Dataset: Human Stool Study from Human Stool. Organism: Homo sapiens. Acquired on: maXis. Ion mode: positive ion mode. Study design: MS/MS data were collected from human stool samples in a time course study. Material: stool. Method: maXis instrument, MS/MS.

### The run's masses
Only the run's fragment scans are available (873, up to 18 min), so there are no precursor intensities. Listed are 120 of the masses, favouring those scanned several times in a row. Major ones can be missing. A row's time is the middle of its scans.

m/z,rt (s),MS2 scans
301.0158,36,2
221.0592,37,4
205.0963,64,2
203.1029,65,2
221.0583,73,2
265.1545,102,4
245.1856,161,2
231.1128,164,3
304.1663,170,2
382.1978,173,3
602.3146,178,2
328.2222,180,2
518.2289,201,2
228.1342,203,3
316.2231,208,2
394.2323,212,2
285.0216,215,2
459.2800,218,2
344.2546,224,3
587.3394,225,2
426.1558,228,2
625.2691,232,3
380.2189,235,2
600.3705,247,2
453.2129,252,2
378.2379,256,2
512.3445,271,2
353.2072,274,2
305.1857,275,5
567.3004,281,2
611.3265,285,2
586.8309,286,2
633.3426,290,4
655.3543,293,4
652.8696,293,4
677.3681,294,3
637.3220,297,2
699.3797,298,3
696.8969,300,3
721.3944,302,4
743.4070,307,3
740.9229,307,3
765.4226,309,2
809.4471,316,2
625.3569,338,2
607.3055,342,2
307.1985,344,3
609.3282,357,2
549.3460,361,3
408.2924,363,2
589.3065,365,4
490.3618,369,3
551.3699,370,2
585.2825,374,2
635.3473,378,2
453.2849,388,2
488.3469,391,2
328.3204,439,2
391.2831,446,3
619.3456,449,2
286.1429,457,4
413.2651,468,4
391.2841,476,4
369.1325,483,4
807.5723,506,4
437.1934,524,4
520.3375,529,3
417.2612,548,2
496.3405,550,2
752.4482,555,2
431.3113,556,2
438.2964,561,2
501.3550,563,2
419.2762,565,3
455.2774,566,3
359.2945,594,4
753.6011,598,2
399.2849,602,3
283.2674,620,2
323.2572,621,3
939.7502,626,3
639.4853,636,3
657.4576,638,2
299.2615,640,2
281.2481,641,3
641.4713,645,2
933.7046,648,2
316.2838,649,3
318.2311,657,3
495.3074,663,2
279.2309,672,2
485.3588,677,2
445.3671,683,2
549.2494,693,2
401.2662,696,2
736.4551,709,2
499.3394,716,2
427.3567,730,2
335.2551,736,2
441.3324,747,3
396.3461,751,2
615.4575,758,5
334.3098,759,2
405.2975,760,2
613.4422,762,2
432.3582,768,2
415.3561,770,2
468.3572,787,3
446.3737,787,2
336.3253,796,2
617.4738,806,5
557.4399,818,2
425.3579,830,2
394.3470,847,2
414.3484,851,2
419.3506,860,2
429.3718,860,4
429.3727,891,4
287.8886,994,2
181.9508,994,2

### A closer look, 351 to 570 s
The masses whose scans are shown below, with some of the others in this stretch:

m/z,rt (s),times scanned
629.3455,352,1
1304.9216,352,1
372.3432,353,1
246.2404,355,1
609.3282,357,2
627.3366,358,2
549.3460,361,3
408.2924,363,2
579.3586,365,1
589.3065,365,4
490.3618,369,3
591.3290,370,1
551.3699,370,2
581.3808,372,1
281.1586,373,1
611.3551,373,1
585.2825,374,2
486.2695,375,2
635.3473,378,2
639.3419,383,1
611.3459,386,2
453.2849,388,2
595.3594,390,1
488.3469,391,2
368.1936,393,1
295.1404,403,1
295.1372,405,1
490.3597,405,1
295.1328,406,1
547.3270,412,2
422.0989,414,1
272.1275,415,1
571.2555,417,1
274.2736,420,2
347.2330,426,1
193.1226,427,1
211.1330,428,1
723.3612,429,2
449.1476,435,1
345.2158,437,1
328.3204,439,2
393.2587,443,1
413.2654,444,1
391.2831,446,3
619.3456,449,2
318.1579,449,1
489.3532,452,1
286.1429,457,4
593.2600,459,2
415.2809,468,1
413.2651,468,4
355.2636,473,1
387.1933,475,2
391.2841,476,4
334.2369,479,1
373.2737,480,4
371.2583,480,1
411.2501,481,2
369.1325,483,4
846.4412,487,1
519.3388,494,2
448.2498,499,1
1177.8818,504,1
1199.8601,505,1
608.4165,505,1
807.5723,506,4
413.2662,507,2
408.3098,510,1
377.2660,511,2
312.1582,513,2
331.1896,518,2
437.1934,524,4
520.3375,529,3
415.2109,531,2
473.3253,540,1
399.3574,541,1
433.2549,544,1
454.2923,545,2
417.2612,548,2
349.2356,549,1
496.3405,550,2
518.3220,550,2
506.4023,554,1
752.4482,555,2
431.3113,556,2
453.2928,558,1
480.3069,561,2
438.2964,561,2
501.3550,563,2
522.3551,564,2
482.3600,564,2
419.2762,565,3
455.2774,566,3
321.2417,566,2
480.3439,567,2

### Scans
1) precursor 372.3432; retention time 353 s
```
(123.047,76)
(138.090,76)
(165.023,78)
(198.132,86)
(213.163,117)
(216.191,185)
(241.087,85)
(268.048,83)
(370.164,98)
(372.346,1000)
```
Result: Ion formula probably C22H46NO3+. A better scan would help confirm this.

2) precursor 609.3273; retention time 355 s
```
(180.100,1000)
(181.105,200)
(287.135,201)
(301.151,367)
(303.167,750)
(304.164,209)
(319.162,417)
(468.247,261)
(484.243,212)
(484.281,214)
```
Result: Ion formula probably C33H45N4O7+. Likely class: Tetrapyrroles and derivatives.
Chance of each structure for C33H44N4O7 [M+H]+: 7% CC=C1C(=O)NC(Cc2[nH]c(Cc3[nH]c(C=C4C(CC)C(C)C5(O)ON45)c(C)c3CCC(=O)O)c(CCC(=O)O)c2C)C1C; 5% CC=C1C(=O)NC(Cc2[nH]c(Cc3[nH]c(C=C4NC5(OO5)C(C)C4CC)c(C)c3CCC(=O)O)c(CCC(=O)O)c2C)C1C; 88% other
Peak formulas, by exact mass: 287.135: C11H19N4O5+; 301.151: C12H21N4O5+; 303.167: C12H23N4O5+; 304.164: C16H22N3O3+; 319.162: C12H23N4O6+; 468.247: C26H34N3O5+ (loss of C7H11NO2); 484.243: C26H34N3O6+ (loss of C7H11NO)

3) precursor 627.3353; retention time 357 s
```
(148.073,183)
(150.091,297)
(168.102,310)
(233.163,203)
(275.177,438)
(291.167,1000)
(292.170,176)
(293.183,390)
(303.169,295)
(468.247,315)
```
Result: Ion C33H47N4O8+, likely [M+H]+ of C33H46N4O8; structure open. A better scan would help confirm this.
Peak formulas, by exact mass: 150.091: C9H12NO+; 168.102: C9H14NO2+; 233.163: C14H21N2O+; 275.177: C16H23N2O2+; 291.167: C11H23N4O5+; 293.183: C11H25N4O5+

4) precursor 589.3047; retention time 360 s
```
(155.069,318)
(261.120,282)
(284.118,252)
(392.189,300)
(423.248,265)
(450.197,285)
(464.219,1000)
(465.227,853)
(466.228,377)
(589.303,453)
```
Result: Ion C33H41N4O6+, likely [M+H]+ of C33H40N4O6; structure open. Likely class: Tetrapyrroles and derivatives. A better scan would help confirm this.
Peak formulas, by exact mass: 155.069: C8H11O3+; 261.120: C9H17N4O5+; 284.118: C19H14N3+; 423.248: C22H35N2O6+ (loss of C11H6N2); 465.227: C28H33O6+ (loss of C5H8N4); 589.303: precursor

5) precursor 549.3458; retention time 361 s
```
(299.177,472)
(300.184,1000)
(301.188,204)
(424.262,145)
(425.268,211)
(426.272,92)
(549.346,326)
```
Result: Ion formula probably C32H45N4O4+. A better scan would help confirm this.
Peak formulas, by exact mass: 299.177: C18H23N2O2+; 425.268: C27H37O4+ (loss of C5H8N4)

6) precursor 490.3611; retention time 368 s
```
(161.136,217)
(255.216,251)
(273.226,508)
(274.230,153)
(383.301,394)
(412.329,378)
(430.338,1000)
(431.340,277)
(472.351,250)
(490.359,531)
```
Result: Neutral losses: H2O to 472.351. No formula scored well. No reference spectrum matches.

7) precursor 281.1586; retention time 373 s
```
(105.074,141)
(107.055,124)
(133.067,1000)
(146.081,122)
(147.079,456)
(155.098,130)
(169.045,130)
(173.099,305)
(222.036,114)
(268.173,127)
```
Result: Low-mass fragments fit 146.081 C6H12NO3+. No formula scored well. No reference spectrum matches.

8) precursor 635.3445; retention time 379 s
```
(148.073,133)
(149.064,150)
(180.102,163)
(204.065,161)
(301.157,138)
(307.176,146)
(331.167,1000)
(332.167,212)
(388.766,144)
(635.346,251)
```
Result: Ion C33H48N4NaO7+, likely [M+Na]+ of C33H48N4O7; structure open. A better scan would help confirm this.
Peak formulas, by exact mass: 180.102: C10H14NO2+; 204.065: C11H10NO3+; 635.346: precursor

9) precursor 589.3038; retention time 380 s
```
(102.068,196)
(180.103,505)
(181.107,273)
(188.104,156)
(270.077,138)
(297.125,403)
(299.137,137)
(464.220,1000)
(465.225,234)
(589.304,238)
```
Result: Ion C33H41N4O6+, likely [M+H]+ of C33H40N4O6; structure open. Likely class: Tetrapyrroles and derivatives. A better scan would help confirm this.
Chance of each structure for C33H40N4O6 [M+H]+: 38% CCC1=C(C)C(C=c2[nH]c(=Cc3[nH]c(CC4NC(=O)C(C)=C4CC)c(C)c3CCC(=O)O)c(CCC(=O)O)c2C)=NC1=O; 62% other
Peak formulas, by exact mass: 180.103: C10H14NO2+; 181.107: C7H17O5+; 188.104: C7H14N3O3+; 270.077: C15H12NO4+; 589.304: precursor

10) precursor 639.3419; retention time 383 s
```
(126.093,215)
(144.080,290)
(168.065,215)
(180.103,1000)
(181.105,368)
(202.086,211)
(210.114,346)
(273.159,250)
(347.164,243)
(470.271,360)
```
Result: Ion formula probably C34H47N4O8+. A better scan would help confirm this.
Peak formulas, by exact mass: 126.093: C7H12NO+; 144.080: C10H10N+; 168.065: C8H10NO3+; 180.103: C10H14NO2+; 202.086: C12H12NO2+; 210.114: C11H16NO3+; 273.159: C16H21N2O2+; 347.164: C23H23O3+

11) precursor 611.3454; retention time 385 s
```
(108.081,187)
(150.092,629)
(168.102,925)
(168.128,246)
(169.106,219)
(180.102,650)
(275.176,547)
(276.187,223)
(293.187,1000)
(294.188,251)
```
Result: Ion C33H47N4O7+, likely [M+H]+ of C33H46N4O7; structure open. Likely class: Tetrapyrroles and derivatives.
Peak formulas, by exact mass: 108.081: C7H10N+; 150.092: C9H12NO+; 168.102: C9H14NO2+; 180.102: C10H14NO2+; 275.176: C16H23N2O2+; 293.187: C16H25N2O3+

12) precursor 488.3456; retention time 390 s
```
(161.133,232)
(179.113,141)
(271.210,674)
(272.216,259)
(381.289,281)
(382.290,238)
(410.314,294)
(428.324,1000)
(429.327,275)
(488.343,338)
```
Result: Neutral losses: C2H4O2 to 428.324. Low-mass fragments fit 161.133 C12H17+. No formula scored well. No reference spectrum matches.

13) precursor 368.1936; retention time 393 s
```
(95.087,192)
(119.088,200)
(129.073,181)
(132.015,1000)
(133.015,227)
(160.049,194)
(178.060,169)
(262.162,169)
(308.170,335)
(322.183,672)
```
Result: Low-mass fragments fit 95.087 C7H11+. No formula scored well. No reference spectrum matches.

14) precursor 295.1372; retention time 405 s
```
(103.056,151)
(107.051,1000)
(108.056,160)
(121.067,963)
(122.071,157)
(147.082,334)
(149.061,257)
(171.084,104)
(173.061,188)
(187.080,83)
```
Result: Formula candidates: C16H23O3S+, score 0.10. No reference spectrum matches.

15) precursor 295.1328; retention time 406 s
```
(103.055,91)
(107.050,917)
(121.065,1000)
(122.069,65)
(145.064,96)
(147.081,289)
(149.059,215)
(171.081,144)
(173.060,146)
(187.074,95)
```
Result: Ion C19H19O3+, likely [M+H]+ of C19H18O3; structure open.
Peak formulas, by exact mass: 103.055: C8H7+ (loss of C11H12O3); 107.050: C7H7O+ (loss of C12H12O2); 121.065: C8H9O+ (loss of C11H10O2); 145.064: C10H9O+ (loss of C9H10O2); 147.081: C10H11O+ (loss of C9H8O2); 149.059: C9H9O2+ (loss of C10H10O); 171.081: C12H11O+ (loss of C7H8O2); 173.060: C11H9O2+ (loss of C8H10O); 187.074: C12H11O2+ (loss of C7H8O)

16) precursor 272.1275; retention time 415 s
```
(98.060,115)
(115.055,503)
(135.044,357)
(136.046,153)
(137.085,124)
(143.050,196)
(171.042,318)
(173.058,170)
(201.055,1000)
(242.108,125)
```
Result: [M+H]+ of C16H17NO3; best candidate, uncertain: Piperyline, O=C(C=CC=Cc1ccc2c(c1)OCO2)N1CCCC1. Likely class: Benzodioxoles.
Chance of each structure for C16H17NO3 [M+H]+: 58% Piperyline, O=C(C=CC=Cc1ccc2c(c1)OCO2)N1CCCC1; 42% other
Peak formulas, by exact mass: 98.060: C5H8NO+ (loss of C11H10O2); 115.055: C9H7+ (loss of C7H11NO3); 135.044: C8H7O2+ (loss of C8H11NO); 143.050: C10H7O+ (loss of C6H11NO2); 201.055: C12H9O3+ (loss of C4H9N)

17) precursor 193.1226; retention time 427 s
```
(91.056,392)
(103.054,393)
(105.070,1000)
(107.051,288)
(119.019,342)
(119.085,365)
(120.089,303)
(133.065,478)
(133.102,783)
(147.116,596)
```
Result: Ion C12H17O2+, likely [M+H]+ of C12H16O2; structure open. Much of the strong signal is not assigned to this ion.

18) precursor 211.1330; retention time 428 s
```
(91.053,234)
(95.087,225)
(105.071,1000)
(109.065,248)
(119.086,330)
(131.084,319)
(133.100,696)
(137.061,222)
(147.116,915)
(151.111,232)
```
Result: Ion C12H19O3+, likely [M+H]+ of C12H18O3; structure open.
Chance of each structure for C12H18O3 [M+H]+: 16% Jasmonic acid, CCC=CCC1C(=O)CCC1CC(=O)O; 84% other
Peak formulas, by exact mass: 91.053: C7H7+ (loss of C5H12O3); 95.087: C7H11+ (loss of C5H8O3); 105.071: C8H9+ (loss of C4H10O3); 109.065: C7H9O+ (loss of C5H10O2); 119.086: C9H11+ (loss of C3H8O3); 133.100: C10H13+ (loss of C2H6O3); 137.061: C8H9O2+ (loss of C4H10O); 147.116: C11H15+ (loss of CH2O2 + H2O); 151.111: C10H15O+ (loss of C2H4O2)

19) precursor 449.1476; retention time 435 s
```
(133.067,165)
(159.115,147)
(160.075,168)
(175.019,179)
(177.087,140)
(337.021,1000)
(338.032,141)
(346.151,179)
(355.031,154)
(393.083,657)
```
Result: No formula scored well. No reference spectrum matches.

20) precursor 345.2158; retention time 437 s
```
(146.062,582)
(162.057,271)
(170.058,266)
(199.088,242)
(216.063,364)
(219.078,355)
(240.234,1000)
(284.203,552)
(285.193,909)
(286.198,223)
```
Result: Ion formula probably C20H29N2O3+. A better scan would help confirm this. Much of the strong signal is not assigned to this ion.

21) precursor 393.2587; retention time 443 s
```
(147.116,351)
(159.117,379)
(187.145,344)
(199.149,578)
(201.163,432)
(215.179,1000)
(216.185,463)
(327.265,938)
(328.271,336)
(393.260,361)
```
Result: Ion formula probably C21H38NaO5+.
Peak formulas, by exact mass: 159.117: C12H15+; 199.149: C15H19+; 393.260: precursor

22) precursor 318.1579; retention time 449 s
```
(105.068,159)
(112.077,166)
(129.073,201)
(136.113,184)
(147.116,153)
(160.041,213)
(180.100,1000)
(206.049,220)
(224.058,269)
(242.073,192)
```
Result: Low-mass fragments fit 136.113 C9H14N+. No formula scored well. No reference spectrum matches.

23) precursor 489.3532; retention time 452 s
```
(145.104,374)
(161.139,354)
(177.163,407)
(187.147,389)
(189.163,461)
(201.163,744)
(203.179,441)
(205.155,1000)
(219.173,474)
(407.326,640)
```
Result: Ion formula probably C30H49O5+. Much of the strong signal is not assigned to this ion.

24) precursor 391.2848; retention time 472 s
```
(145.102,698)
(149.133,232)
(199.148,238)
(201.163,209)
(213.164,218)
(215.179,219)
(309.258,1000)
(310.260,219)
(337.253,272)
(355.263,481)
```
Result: Level 2: 12-Ketolithocholic acid | C24H38O4 | [M+H]+ | CC(CCC(=O)O)C1CCC2C3CCC4CC(O)CCC4(C)C3CC(=O)C12C. (Lipids and lipid-like molecules > Steroids and steroid derivatives).
Peak formulas, by exact mass: 145.102: C11H13+; 149.133: C11H17+; 199.148: C15H19+ (loss of C9H20O4); 201.163: C15H21+ (loss of C9H18O4); 213.164: C16H21+ (loss of C8H18O4); 215.179: C16H23+ (loss of C8H16O4); 309.258: C23H33+; 337.253: C24H33O+ (loss of 3 H2O); 355.263: C24H35O2+ (loss of 2 H2O)

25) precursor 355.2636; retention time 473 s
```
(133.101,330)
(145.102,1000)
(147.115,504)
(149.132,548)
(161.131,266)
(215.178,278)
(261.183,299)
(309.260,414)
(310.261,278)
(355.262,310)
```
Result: Comes out with scan 24, and the two masses fit one molecule, C24H38O4, as [M+H]+ there and [M+H-2H2O]+ here. That would make the ion C24H35O2+.

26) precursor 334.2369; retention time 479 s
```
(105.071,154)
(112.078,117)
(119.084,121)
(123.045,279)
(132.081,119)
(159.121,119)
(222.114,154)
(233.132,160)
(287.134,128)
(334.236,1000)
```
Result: Ion formula probably C20H32NO3+.

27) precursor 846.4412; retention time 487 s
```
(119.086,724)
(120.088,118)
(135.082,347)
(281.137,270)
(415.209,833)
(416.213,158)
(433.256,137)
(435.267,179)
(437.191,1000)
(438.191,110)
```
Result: Ion formula probably C48H64NO12+. This ion alone may not settle the call.
Peak formulas, by exact mass: 119.086: C9H11+; 135.082: C9H11O+; 281.137: C15H21O5+; 435.267: C32H35O+; 437.191: C33H25O+; 438.191: C25H28NO6+

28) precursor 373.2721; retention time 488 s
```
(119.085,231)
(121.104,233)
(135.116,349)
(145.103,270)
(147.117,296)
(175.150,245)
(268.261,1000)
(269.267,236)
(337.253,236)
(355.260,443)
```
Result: This mass peaks at the same time as that of scan 24, and the two masses fit one molecule, C24H38O4, as [M+H]+ there and [M+H-H2O]+ here. The ion is then C24H37O3+.

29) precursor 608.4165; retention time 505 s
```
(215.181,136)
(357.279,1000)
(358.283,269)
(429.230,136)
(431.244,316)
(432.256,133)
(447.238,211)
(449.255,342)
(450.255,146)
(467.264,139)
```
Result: No formula scored well. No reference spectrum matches.

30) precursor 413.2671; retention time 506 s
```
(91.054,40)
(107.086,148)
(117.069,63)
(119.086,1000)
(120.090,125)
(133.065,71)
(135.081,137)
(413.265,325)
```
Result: [M+Na]+ of C24H38O4; probably 12-Ketolithocholic acid, CC(CCC(=O)O)C1CCC2C3CCC4CC(O)CCC4(C)C3CC(=O)C12C or a near isomer. A better scan would help confirm this.
Chance of each structure for C24H38O4 [M+Na]+: 29% 12-Ketolithocholic acid, CC(CCC(=O)O)C1CCC2C3CCC4CC(O)CCC4(C)C3CC(=O)C12C; 27% 3a,7k-chenodeoxy-cholic-acid, CC(CCC(=O)O)C1CCC2C3C(=O)CC4CC(O)CCC4(C)C3CCC12C; 8% CC(CCC(=O)O)C1CCC2C3CC(=O)C4CC(O)CCC4(C)C3CCC12C; 36% other
Peak formulas, by exact mass: 91.054: C7H7+; 107.086: C8H11+; 119.086: C9H11+; 133.065: C9H9O+; 135.081: C9H11O+; 413.265: precursor

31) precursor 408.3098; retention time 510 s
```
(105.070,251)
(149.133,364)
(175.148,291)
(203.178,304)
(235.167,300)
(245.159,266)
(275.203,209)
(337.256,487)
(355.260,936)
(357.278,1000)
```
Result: Elutes with scan 30, and the two masses fit one molecule, C24H38O4, as [M+Na]+ there and [M+NH4]+ here. That would make the ion C24H42NO4+.

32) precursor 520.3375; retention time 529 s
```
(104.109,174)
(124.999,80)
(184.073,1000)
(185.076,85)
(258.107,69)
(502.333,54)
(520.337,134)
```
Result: [M+H]+ of C26H50NO7P. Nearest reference: LPC 18:2; the fit is partial. Class: lysophosphatidylcholine.
Peak formulas, by exact mass: 124.999: C2H6O4P+; 184.073: C5H15NO4P+; 502.333: C26H49NO6P+ (loss of H2O); 520.337: precursor

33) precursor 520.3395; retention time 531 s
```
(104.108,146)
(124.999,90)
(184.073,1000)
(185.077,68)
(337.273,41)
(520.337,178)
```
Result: Level 3: LPC 18:2 | C26H50NO7P | [M+H]+.
Peak formulas, by exact mass: 104.108: C5H14NO+; 124.999: C2H6O4P+; 184.073: C5H15NO4P+; 337.273: C21H37O3+ (loss of C5H14NO4P); 520.337: precursor

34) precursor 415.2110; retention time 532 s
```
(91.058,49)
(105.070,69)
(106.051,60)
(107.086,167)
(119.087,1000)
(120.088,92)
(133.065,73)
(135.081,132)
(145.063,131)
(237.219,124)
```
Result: The ion is C24H31O6+.
Peak formulas, by exact mass: 105.070: C8H9+; 107.086: C8H11+; 119.087: C9H11+; 133.065: C9H9O+; 135.081: C9H11O+

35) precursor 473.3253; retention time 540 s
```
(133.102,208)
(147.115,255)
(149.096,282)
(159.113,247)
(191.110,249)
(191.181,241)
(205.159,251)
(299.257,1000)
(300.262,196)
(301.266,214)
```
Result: Ion formula probably C29H45O5+. Much of the strong signal is not assigned to this ion.

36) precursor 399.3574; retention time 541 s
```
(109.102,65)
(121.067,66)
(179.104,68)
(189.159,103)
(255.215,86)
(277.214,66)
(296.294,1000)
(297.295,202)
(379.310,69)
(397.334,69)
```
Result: Ion formula probably C23H47N2O3+.
Chance of each structure for C23H46N2O3 [M+H]+: 47% pendecamaine, CCCCCCCCCCCCCCCC(=O)NCCC[N+](C)(C)CC(=O)[O-]; 53% other
Peak formulas, by exact mass: 109.102: C8H13+; 189.159: C9H21N2O2+; 296.294: C19H38NO+ (loss of C4H9NO2)

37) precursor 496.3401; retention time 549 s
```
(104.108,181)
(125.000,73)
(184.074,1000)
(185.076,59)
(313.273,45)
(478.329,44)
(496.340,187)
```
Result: Fragments are those of a lysophosphatidylcholine. Mass fits LPC 16:0, C24H50NO7P, as [M+H]+. Branching and the place of the chain on the backbone are not determined.
Peak formulas, by exact mass: 104.108: C5H14NO+; 125.000: C2H6O4P+; 184.074: C5H15NO4P+; 313.273: C19H37O3+ (loss of C5H14NO4P); 478.329: C24H49NO6P+ (loss of H2O); 496.340: precursor

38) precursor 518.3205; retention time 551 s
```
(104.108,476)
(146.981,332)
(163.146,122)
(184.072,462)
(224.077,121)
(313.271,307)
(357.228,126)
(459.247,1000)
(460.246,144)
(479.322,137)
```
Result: Elutes with scan 37, and the two masses fit one molecule, C24H50NO7P, as [M+H]+ there and [M+Na]+ here. A weak lead: LPC 16:0, C24H50NO7P, [M+Na]+.
Peak formulas, by exact mass: 104.108: C5H14NO+; 146.981: C2H5NaO4P+; 459.247: C21H41NaO7P+ (loss of C3H9N); 460.246: C20H40NNaO7P+ (loss of C4H10)

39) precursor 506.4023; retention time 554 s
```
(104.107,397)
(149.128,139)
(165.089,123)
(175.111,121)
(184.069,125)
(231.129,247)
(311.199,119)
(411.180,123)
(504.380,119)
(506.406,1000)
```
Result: Low-mass fragments fit 149.128 C6H17N2O2+, 104.107 C5H14NO+. No formula scored well. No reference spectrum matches.

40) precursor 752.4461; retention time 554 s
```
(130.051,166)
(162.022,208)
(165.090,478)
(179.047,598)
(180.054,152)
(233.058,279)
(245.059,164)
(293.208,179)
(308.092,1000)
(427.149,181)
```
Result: Ion C39H66N3O9S+, likely [M+H]+ of C39H65N3O9S; structure open. A better scan would help confirm this.
Peak formulas, by exact mass: 130.051: C5H8NO3+; 162.022: C5H8NO3S+; 293.208: C13H29N2O5+

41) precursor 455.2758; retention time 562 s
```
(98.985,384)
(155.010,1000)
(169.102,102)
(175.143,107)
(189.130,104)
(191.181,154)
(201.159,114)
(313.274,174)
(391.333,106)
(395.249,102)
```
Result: Low-mass fragments fit 169.102 C13H13+. No formula scored well. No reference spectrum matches.

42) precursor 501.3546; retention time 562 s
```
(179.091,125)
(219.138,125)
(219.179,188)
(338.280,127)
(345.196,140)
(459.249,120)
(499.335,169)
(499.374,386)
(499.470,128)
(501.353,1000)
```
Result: No formula scored well. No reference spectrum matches.

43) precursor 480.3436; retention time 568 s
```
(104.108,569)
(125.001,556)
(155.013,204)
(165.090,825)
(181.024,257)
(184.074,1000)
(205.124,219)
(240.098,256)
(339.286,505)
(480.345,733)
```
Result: Ion C24H51NO6P+, likely [M+H]+ of C24H50NO6P; structure open. Likely class: Glycerophospholipids.
Peak formulas, by exact mass: 104.108: C5H14NO+; 125.001: C2H6O4P+; 165.090: C10H13O2+; 184.074: C5H15NO4P+; 240.098: C8H19NO5P+; 480.345: precursor

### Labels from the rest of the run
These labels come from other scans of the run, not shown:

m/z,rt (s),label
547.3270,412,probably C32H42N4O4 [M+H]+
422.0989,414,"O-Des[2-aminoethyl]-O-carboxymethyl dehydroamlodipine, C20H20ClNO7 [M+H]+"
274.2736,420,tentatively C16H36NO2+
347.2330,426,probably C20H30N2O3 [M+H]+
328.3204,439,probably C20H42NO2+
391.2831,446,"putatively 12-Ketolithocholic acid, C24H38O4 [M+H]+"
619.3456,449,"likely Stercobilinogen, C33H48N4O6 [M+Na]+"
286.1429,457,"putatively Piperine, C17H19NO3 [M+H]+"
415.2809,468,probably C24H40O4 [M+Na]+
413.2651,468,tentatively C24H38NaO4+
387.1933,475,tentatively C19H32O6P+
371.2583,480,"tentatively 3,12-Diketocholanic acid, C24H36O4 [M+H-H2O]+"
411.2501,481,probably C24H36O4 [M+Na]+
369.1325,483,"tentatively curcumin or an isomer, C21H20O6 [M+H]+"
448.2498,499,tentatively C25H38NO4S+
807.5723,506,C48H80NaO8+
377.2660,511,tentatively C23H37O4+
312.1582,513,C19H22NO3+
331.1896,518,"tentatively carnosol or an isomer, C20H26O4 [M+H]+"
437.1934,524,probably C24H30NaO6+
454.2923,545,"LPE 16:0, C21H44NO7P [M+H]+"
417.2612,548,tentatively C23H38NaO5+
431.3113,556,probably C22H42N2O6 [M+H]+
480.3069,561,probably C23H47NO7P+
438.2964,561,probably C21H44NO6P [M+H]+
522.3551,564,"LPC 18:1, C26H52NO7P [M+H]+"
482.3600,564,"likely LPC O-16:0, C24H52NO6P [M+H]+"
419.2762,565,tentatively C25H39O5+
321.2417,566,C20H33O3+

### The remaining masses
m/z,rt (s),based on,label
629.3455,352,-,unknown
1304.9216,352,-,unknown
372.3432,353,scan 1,tentatively C22H46NO3+
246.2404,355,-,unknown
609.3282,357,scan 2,tentatively C33H45N4O7+
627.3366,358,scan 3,probably C33H46N4O8 [M+H]+
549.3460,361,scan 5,tentatively C32H45N4O4+
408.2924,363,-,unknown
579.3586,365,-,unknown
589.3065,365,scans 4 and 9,probably C33H40N4O6 [M+H]+
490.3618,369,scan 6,unknown
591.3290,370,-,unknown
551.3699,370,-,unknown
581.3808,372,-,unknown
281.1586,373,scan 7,unknown
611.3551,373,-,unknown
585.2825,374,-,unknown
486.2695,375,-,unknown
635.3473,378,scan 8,probably C33H48N4O7 [M+Na]+
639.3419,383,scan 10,tentatively C34H47N4O8+
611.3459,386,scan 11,probably C33H46N4O7 [M+H]+
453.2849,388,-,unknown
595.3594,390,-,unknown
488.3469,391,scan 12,unknown
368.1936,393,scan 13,unknown
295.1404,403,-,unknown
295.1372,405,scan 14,unknown
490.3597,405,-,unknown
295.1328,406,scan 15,probably C19H18O3 [M+H]+
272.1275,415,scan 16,"tentatively Piperyline, C16H17NO3 [M+H]+"
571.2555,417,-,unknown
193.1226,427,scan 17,probably C12H16O2 [M+H]+ (the spectrum may be mixed)
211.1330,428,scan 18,probably C12H18O3 [M+H]+
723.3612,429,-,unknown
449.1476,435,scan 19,unknown
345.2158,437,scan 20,tentatively C20H29N2O3+ (the spectrum may be mixed)
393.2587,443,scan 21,tentatively C21H38NaO5+
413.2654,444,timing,probably [M+Na]+ of the molecule that gives 391.2831 (putatively 12-Ketolithocholic acid)
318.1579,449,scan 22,unknown
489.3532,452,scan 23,tentatively C30H49O5+ (the spectrum may be mixed)
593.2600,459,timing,probably [2M+Na]+ of the molecule that gives 286.1429 (putatively Piperine)
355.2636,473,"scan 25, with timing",probably [M+H-2H2O]+ of the molecule that gives 391.2841 (putatively 12-Ketolithocholic acid)
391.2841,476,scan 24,"putatively 12-Ketolithocholic acid, C24H38O4 [M+H]+"
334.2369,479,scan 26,tentatively C20H32NO3+
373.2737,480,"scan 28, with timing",probably [M+H-H2O]+ of the molecule that gives 391.2841 (putatively 12-Ketolithocholic acid)
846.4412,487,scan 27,tentatively C48H64NO12+
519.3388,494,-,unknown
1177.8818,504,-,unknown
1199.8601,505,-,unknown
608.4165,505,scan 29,unknown
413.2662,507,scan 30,"likely 12-Ketolithocholic acid or an isomer, C24H38O4 [M+Na]+"
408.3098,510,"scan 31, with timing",probably [M+NH4]+ of the molecule that gives 413.2662 (likely 12-Ketolithocholic acid or an isomer)
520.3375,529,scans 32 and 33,"LPC 18:2, C26H50NO7P [M+H]+"
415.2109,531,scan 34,C24H31O6+
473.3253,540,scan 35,tentatively C29H45O5+ (the spectrum may be mixed)
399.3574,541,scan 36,tentatively C23H47N2O3+
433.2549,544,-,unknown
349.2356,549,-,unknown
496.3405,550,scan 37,"LPC 16:0, C24H50NO7P [M+H]+"
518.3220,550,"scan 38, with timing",probably [M+Na]+ of the molecule that gives 496.3405 (LPC 16:0)
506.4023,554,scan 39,unknown
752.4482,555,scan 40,probably C39H65N3O9S [M+H]+
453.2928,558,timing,probably [M+Na]+ of the molecule that gives 431.3113 (C22H42N2O6)
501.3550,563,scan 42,unknown
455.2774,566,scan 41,unknown
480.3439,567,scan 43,probably C24H50NO6P [M+H]+

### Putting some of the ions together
- At 446 s, 2 masses probably come from one molecule, putatively 12-Ketolithocholic acid (C24H38O4): 391.2831 [M+H]+ and 413.2654 [M+Na]+.
- At 457 s, 2 masses probably come from one molecule, putatively Piperine (C17H19NO3): 286.1429 [M+H]+ and 593.2600 [2M+Na]+.
- At 476 s, 3 masses probably come from one molecule, putatively 12-Ketolithocholic acid (C24H38O4): 391.2841 [M+H]+, 373.2737 [M+H-H2O]+ and 355.2636 [M+H-2H2O]+.
- At 507 s, 2 masses probably come from one molecule, likely 12-Ketolithocholic acid or an isomer (C24H38O4): 413.2662 [M+Na]+ and 408.3098 [M+NH4]+.
- At 550 s, 2 masses probably come from one molecule, LPC 16:0 (C24H50NO7P): 496.3405 [M+H]+ and 518.3220 [M+Na]+.
- At 556 s, 2 masses probably come from one molecule, C22H42N2O6: 431.3113 [M+H]+ and 453.2928 [M+Na]+.